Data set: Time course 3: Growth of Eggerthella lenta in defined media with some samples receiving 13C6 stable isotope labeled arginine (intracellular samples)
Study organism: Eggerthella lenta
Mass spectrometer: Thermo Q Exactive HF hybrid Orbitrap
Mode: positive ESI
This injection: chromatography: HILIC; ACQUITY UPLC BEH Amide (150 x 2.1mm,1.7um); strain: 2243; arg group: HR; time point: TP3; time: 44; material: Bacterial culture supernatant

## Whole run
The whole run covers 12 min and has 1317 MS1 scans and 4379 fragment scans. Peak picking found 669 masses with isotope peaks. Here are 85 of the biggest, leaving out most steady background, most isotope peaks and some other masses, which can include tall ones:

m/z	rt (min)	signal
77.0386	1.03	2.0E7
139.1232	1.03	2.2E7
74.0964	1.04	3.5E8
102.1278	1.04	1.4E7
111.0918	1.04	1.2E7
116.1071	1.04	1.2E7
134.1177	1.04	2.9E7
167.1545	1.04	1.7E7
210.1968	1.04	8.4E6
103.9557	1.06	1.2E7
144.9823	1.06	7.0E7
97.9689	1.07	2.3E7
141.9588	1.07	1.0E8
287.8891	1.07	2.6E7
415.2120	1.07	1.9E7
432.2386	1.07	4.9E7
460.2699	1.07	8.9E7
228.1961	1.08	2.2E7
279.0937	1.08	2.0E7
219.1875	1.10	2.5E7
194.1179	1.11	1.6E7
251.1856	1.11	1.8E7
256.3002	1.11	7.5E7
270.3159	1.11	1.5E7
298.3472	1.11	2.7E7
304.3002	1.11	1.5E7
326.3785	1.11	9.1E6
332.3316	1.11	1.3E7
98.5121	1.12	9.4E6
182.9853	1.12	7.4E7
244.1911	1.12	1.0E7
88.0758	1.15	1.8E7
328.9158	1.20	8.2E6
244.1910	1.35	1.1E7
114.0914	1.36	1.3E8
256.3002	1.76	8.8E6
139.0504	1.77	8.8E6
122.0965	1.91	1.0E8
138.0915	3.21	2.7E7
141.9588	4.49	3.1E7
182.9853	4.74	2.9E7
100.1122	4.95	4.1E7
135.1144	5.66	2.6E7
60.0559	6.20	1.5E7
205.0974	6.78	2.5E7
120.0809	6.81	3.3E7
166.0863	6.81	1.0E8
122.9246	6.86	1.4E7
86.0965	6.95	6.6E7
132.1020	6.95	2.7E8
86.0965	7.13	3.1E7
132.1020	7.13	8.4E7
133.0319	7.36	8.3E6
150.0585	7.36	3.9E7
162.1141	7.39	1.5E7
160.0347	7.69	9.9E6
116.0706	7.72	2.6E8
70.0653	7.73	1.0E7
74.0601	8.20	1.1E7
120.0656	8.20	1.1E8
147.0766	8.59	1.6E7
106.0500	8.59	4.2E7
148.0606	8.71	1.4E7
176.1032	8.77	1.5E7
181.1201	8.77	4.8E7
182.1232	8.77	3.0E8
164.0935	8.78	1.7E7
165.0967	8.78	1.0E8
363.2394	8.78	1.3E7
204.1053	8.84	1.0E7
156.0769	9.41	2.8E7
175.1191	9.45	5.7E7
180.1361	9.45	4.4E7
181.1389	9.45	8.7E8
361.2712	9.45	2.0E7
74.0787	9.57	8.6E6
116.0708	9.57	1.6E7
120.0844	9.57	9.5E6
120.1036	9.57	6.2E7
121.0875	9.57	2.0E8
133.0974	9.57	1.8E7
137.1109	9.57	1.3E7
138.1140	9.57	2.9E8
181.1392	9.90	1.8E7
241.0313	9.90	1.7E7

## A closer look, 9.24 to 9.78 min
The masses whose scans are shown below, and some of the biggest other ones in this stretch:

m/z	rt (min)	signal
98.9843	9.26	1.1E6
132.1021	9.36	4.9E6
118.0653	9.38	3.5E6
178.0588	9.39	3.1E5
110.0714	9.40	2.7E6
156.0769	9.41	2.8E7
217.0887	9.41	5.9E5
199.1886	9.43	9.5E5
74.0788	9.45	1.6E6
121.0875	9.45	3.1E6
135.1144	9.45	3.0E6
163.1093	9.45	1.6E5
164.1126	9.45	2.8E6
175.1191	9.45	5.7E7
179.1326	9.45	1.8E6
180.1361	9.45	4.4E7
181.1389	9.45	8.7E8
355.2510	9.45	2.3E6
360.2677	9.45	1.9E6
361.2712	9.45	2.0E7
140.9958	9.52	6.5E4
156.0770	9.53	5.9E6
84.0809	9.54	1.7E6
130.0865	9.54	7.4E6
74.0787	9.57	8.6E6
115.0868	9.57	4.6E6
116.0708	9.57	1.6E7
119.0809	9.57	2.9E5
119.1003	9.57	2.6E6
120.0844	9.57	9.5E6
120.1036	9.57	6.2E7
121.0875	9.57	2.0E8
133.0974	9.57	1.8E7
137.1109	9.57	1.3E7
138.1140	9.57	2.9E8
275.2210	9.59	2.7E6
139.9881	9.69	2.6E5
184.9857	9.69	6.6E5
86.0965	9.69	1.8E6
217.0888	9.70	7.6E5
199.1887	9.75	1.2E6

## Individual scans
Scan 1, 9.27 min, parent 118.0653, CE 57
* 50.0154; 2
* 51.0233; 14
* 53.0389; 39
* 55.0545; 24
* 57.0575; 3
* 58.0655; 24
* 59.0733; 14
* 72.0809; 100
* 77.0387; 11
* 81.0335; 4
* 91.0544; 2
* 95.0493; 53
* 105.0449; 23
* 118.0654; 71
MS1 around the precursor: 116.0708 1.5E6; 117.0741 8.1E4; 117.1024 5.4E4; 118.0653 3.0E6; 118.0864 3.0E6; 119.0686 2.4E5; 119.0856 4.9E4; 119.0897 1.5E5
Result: Peaks explained: 77.0387 C6H5+, 53.0389 C4H5+, 51.0233 C4H3+. Ion formula C8H8N+; adduct and structure open. The spectrum may be mixed.

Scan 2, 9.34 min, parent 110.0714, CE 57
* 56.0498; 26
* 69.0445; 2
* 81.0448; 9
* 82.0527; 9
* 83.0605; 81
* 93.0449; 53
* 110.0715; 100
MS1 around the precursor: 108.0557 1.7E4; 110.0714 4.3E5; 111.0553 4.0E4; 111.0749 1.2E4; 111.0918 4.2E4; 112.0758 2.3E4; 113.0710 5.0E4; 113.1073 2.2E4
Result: Assigned product ions: 93.0449 C5H5N2+, 83.0605 C4H7N2+. Ion formula C5H8N3+; adduct and structure open. Possibly formed in the source.

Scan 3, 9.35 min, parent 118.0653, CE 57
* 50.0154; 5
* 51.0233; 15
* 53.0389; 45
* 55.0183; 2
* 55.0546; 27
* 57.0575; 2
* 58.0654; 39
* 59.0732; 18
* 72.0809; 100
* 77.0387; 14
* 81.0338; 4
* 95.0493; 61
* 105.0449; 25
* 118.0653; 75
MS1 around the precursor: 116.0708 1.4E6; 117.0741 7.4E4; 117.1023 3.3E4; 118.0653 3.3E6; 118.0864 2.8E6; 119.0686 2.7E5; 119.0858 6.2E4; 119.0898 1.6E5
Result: Assigned product ions: 77.0387 C6H5+, 53.0389 C4H5+, 51.0233 C4H3+. Ion formula C8H8N+; adduct and structure open.

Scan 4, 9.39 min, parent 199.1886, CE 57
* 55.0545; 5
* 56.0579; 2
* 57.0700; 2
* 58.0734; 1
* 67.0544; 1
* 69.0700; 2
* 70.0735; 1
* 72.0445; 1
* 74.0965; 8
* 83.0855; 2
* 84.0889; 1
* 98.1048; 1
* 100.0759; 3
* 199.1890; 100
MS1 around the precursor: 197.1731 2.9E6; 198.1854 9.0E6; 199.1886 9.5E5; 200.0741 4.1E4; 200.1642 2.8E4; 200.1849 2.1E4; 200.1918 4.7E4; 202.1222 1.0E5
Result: Low-mass fragments fit 74.0965 C4H12N+.

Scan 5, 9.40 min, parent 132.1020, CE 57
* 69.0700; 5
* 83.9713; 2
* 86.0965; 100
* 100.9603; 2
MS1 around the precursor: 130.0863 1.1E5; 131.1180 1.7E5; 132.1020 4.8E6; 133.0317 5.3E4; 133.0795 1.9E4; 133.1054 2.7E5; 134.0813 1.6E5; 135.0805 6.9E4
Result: Precursor loses CH2O2 to 86.0965. Assigned product ions: 86.0965 C5H12N+, 69.0700 C5H9+. Likely formula C6H13NO2 ([M+H]+, ion C6H14NO2+). Class: Carboxylic acids and derivatives.

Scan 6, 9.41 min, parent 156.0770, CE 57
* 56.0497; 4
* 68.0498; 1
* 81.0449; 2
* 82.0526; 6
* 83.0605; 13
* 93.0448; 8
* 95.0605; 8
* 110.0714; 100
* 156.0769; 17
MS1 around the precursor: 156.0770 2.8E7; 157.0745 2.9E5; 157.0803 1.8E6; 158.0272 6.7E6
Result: [M+H]+ of histidine (C6H9N3O2); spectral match. NC(Cc1cnc[nH]1)C(=O)O. (Organic acids and derivatives / Carboxylic acids and derivatives)

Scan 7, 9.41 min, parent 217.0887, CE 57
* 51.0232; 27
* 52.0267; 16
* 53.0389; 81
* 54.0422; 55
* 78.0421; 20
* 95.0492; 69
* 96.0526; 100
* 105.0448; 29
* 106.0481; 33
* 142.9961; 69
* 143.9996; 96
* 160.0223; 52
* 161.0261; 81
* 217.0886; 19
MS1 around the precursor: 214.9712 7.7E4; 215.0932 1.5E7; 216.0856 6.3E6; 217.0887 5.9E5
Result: Likely magnesium adduct ion: MgC4H16N3O4Na+.

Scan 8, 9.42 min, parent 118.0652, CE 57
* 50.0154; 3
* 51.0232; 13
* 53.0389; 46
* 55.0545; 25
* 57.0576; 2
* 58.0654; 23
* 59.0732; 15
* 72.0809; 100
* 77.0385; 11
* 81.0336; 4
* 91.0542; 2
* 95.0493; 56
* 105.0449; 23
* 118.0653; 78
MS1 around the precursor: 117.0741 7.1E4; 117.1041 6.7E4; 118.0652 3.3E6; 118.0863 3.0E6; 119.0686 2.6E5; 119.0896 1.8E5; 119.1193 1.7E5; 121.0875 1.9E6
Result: Ion formula C8H8N+; adduct and structure open.

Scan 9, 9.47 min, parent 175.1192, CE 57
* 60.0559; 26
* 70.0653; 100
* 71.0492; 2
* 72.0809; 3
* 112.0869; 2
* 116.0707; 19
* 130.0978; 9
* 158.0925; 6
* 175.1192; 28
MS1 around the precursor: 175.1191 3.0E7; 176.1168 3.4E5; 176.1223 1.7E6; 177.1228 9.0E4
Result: Assigned product ions: 116.0707 C5H10NO2+, 70.0653 C4H8N+. Arginine, C6H14N4O2, [M+H]+, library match (level 2). SMILES N=C(N)NCCCC(N)C(=O)O. Belongs to Organic acids and derivatives / Carboxylic acids and derivatives.

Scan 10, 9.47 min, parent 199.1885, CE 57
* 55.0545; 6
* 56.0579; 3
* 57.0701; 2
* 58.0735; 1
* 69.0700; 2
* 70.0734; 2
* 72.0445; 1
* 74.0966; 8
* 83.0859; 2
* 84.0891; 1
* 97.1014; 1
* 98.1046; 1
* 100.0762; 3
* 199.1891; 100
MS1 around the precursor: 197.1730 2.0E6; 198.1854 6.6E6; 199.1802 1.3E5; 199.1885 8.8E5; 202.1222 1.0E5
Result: Low-mass fragments fit 74.0966 C4H12N+.

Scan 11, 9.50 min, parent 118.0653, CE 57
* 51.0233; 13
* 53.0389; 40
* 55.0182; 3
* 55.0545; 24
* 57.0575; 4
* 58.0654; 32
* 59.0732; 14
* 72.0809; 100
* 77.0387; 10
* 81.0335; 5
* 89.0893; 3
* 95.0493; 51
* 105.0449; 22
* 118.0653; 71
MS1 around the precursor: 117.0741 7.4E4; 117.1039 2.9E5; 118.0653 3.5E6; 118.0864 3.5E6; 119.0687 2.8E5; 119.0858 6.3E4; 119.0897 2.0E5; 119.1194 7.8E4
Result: Assigned ions: 77.0387 C6H5+, 53.0389 C4H5+, 51.0233 C4H3+. Ion formula C8H8N+; adduct and structure open. The spectrum may be mixed.

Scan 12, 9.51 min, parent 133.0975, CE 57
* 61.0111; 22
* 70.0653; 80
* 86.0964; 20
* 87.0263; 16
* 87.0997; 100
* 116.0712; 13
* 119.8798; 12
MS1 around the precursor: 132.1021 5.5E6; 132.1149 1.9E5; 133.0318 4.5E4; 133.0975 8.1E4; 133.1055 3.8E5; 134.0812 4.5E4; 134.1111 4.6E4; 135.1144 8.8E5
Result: Assigned ions: 116.0712 C5H10NO2+, 70.0653 C4H8N+. Ion formula C5H13N2O2+; adduct and structure open. Some main peaks are unassigned, so the spectrum may be mixed. The spectrum may be mixed.

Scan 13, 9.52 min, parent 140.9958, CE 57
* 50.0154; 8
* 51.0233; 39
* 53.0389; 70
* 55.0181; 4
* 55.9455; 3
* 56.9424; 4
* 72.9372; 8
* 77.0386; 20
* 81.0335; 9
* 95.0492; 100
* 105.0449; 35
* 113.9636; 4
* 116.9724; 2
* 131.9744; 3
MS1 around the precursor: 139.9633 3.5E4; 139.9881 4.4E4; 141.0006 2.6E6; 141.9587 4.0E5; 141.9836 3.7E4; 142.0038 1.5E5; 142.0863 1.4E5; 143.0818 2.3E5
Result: Not annotated. The spectrum may be mixed.

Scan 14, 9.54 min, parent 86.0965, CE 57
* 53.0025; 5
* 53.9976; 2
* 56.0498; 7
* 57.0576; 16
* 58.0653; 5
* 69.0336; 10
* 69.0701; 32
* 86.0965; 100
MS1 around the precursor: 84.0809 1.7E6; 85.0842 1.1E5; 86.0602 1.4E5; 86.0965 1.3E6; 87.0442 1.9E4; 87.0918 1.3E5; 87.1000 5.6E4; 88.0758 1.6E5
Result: Precursor loses NH3 to 69.0701, C2H4 to 58.0653. Likely formula C5H11N ([M+H]+, ion C5H12N+).
Candidates for C5H11N [M+H]+, with the chance of each:
pentan-2-imine, CCCC(C)=N: 7%
Piperidine, C1CCNCC1: 7%
other: 86%

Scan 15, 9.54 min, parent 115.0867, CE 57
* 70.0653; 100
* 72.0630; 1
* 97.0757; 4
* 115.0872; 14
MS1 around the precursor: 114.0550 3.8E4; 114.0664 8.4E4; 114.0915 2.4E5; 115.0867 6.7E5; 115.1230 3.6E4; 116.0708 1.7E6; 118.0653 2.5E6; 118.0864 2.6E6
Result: Precursor loses CH3NO to 70.0653. Fragments: 97.0757 C5H9N2+, 70.0653 C4H8N+. Ion formula C5H11N2O+; adduct and structure open. Class: Carboxylic acids and derivatives.

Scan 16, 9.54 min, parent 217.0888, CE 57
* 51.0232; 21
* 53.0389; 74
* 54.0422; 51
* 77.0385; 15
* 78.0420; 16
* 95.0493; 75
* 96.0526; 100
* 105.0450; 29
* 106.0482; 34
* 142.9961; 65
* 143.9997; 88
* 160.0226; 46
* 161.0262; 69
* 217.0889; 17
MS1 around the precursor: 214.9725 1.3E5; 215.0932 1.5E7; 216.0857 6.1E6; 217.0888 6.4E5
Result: Likely magnesium adduct ion: MgC4H16N3O4Na+.

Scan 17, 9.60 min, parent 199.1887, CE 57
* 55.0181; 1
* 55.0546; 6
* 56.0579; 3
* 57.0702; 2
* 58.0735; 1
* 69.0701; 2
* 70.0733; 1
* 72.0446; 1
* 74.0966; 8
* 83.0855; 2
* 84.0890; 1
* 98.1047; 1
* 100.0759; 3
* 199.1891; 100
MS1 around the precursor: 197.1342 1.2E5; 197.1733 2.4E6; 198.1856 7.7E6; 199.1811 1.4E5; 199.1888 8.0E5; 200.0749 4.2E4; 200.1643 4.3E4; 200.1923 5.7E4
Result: Low-mass fragments fit 74.0966 C4H12N+.

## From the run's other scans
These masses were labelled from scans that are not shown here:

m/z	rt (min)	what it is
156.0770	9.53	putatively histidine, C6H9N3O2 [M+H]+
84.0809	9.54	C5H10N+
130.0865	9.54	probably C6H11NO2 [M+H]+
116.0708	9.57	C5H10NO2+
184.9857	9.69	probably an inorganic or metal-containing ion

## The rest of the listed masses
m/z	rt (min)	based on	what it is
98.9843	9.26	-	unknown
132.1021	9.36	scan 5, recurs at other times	probably C6H13NO2 [M+H]+ (perhaps background, or a peak's tail)
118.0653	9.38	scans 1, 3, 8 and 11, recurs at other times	probably C8H8N+ (the spectrum may be mixed) (perhaps background, or a peak's tail)
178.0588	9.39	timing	probably [M+Na]+ of the molecule that gives 156.0769 (putatively histidine)
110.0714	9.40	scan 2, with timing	C5H8N3+, probably an in-source fragment of the molecule that gives 156.0769 (putatively histidine)
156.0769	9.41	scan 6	putatively histidine, C6H9N3O2 [M+H]+
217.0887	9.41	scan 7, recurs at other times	probably a magnesium adduct ion (perhaps background, or a peak's tail)
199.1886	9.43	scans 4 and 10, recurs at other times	unknown (perhaps background, or a peak's tail)
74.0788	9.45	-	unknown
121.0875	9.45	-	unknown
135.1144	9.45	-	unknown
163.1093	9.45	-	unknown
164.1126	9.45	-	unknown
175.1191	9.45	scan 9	putatively Arginine, C6H14N4O2 [M+H]+
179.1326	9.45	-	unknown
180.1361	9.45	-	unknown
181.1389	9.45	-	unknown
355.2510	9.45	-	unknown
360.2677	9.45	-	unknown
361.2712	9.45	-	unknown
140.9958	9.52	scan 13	unknown
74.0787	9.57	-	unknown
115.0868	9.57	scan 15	C5H11N2O+
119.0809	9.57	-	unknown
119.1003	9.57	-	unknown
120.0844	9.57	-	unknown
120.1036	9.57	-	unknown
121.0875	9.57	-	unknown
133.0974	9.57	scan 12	probably C5H13N2O2+ (the spectrum may be mixed)
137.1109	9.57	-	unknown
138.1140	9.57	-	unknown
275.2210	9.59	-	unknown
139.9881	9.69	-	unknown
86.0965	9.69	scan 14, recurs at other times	probably C5H11N [M+H]+ (perhaps background, or a peak's tail)
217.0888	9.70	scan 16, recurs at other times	probably a magnesium adduct ion (perhaps background, or a peak's tail)
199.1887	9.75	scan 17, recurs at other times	unknown (perhaps background, or a peak's tail)

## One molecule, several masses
- At 9.41 min, 3 masses probably come from one molecule, putatively histidine (C6H9N3O2): 156.0769 [M+H]+, 178.0588 [M+Na]+ and 110.0714 fragment.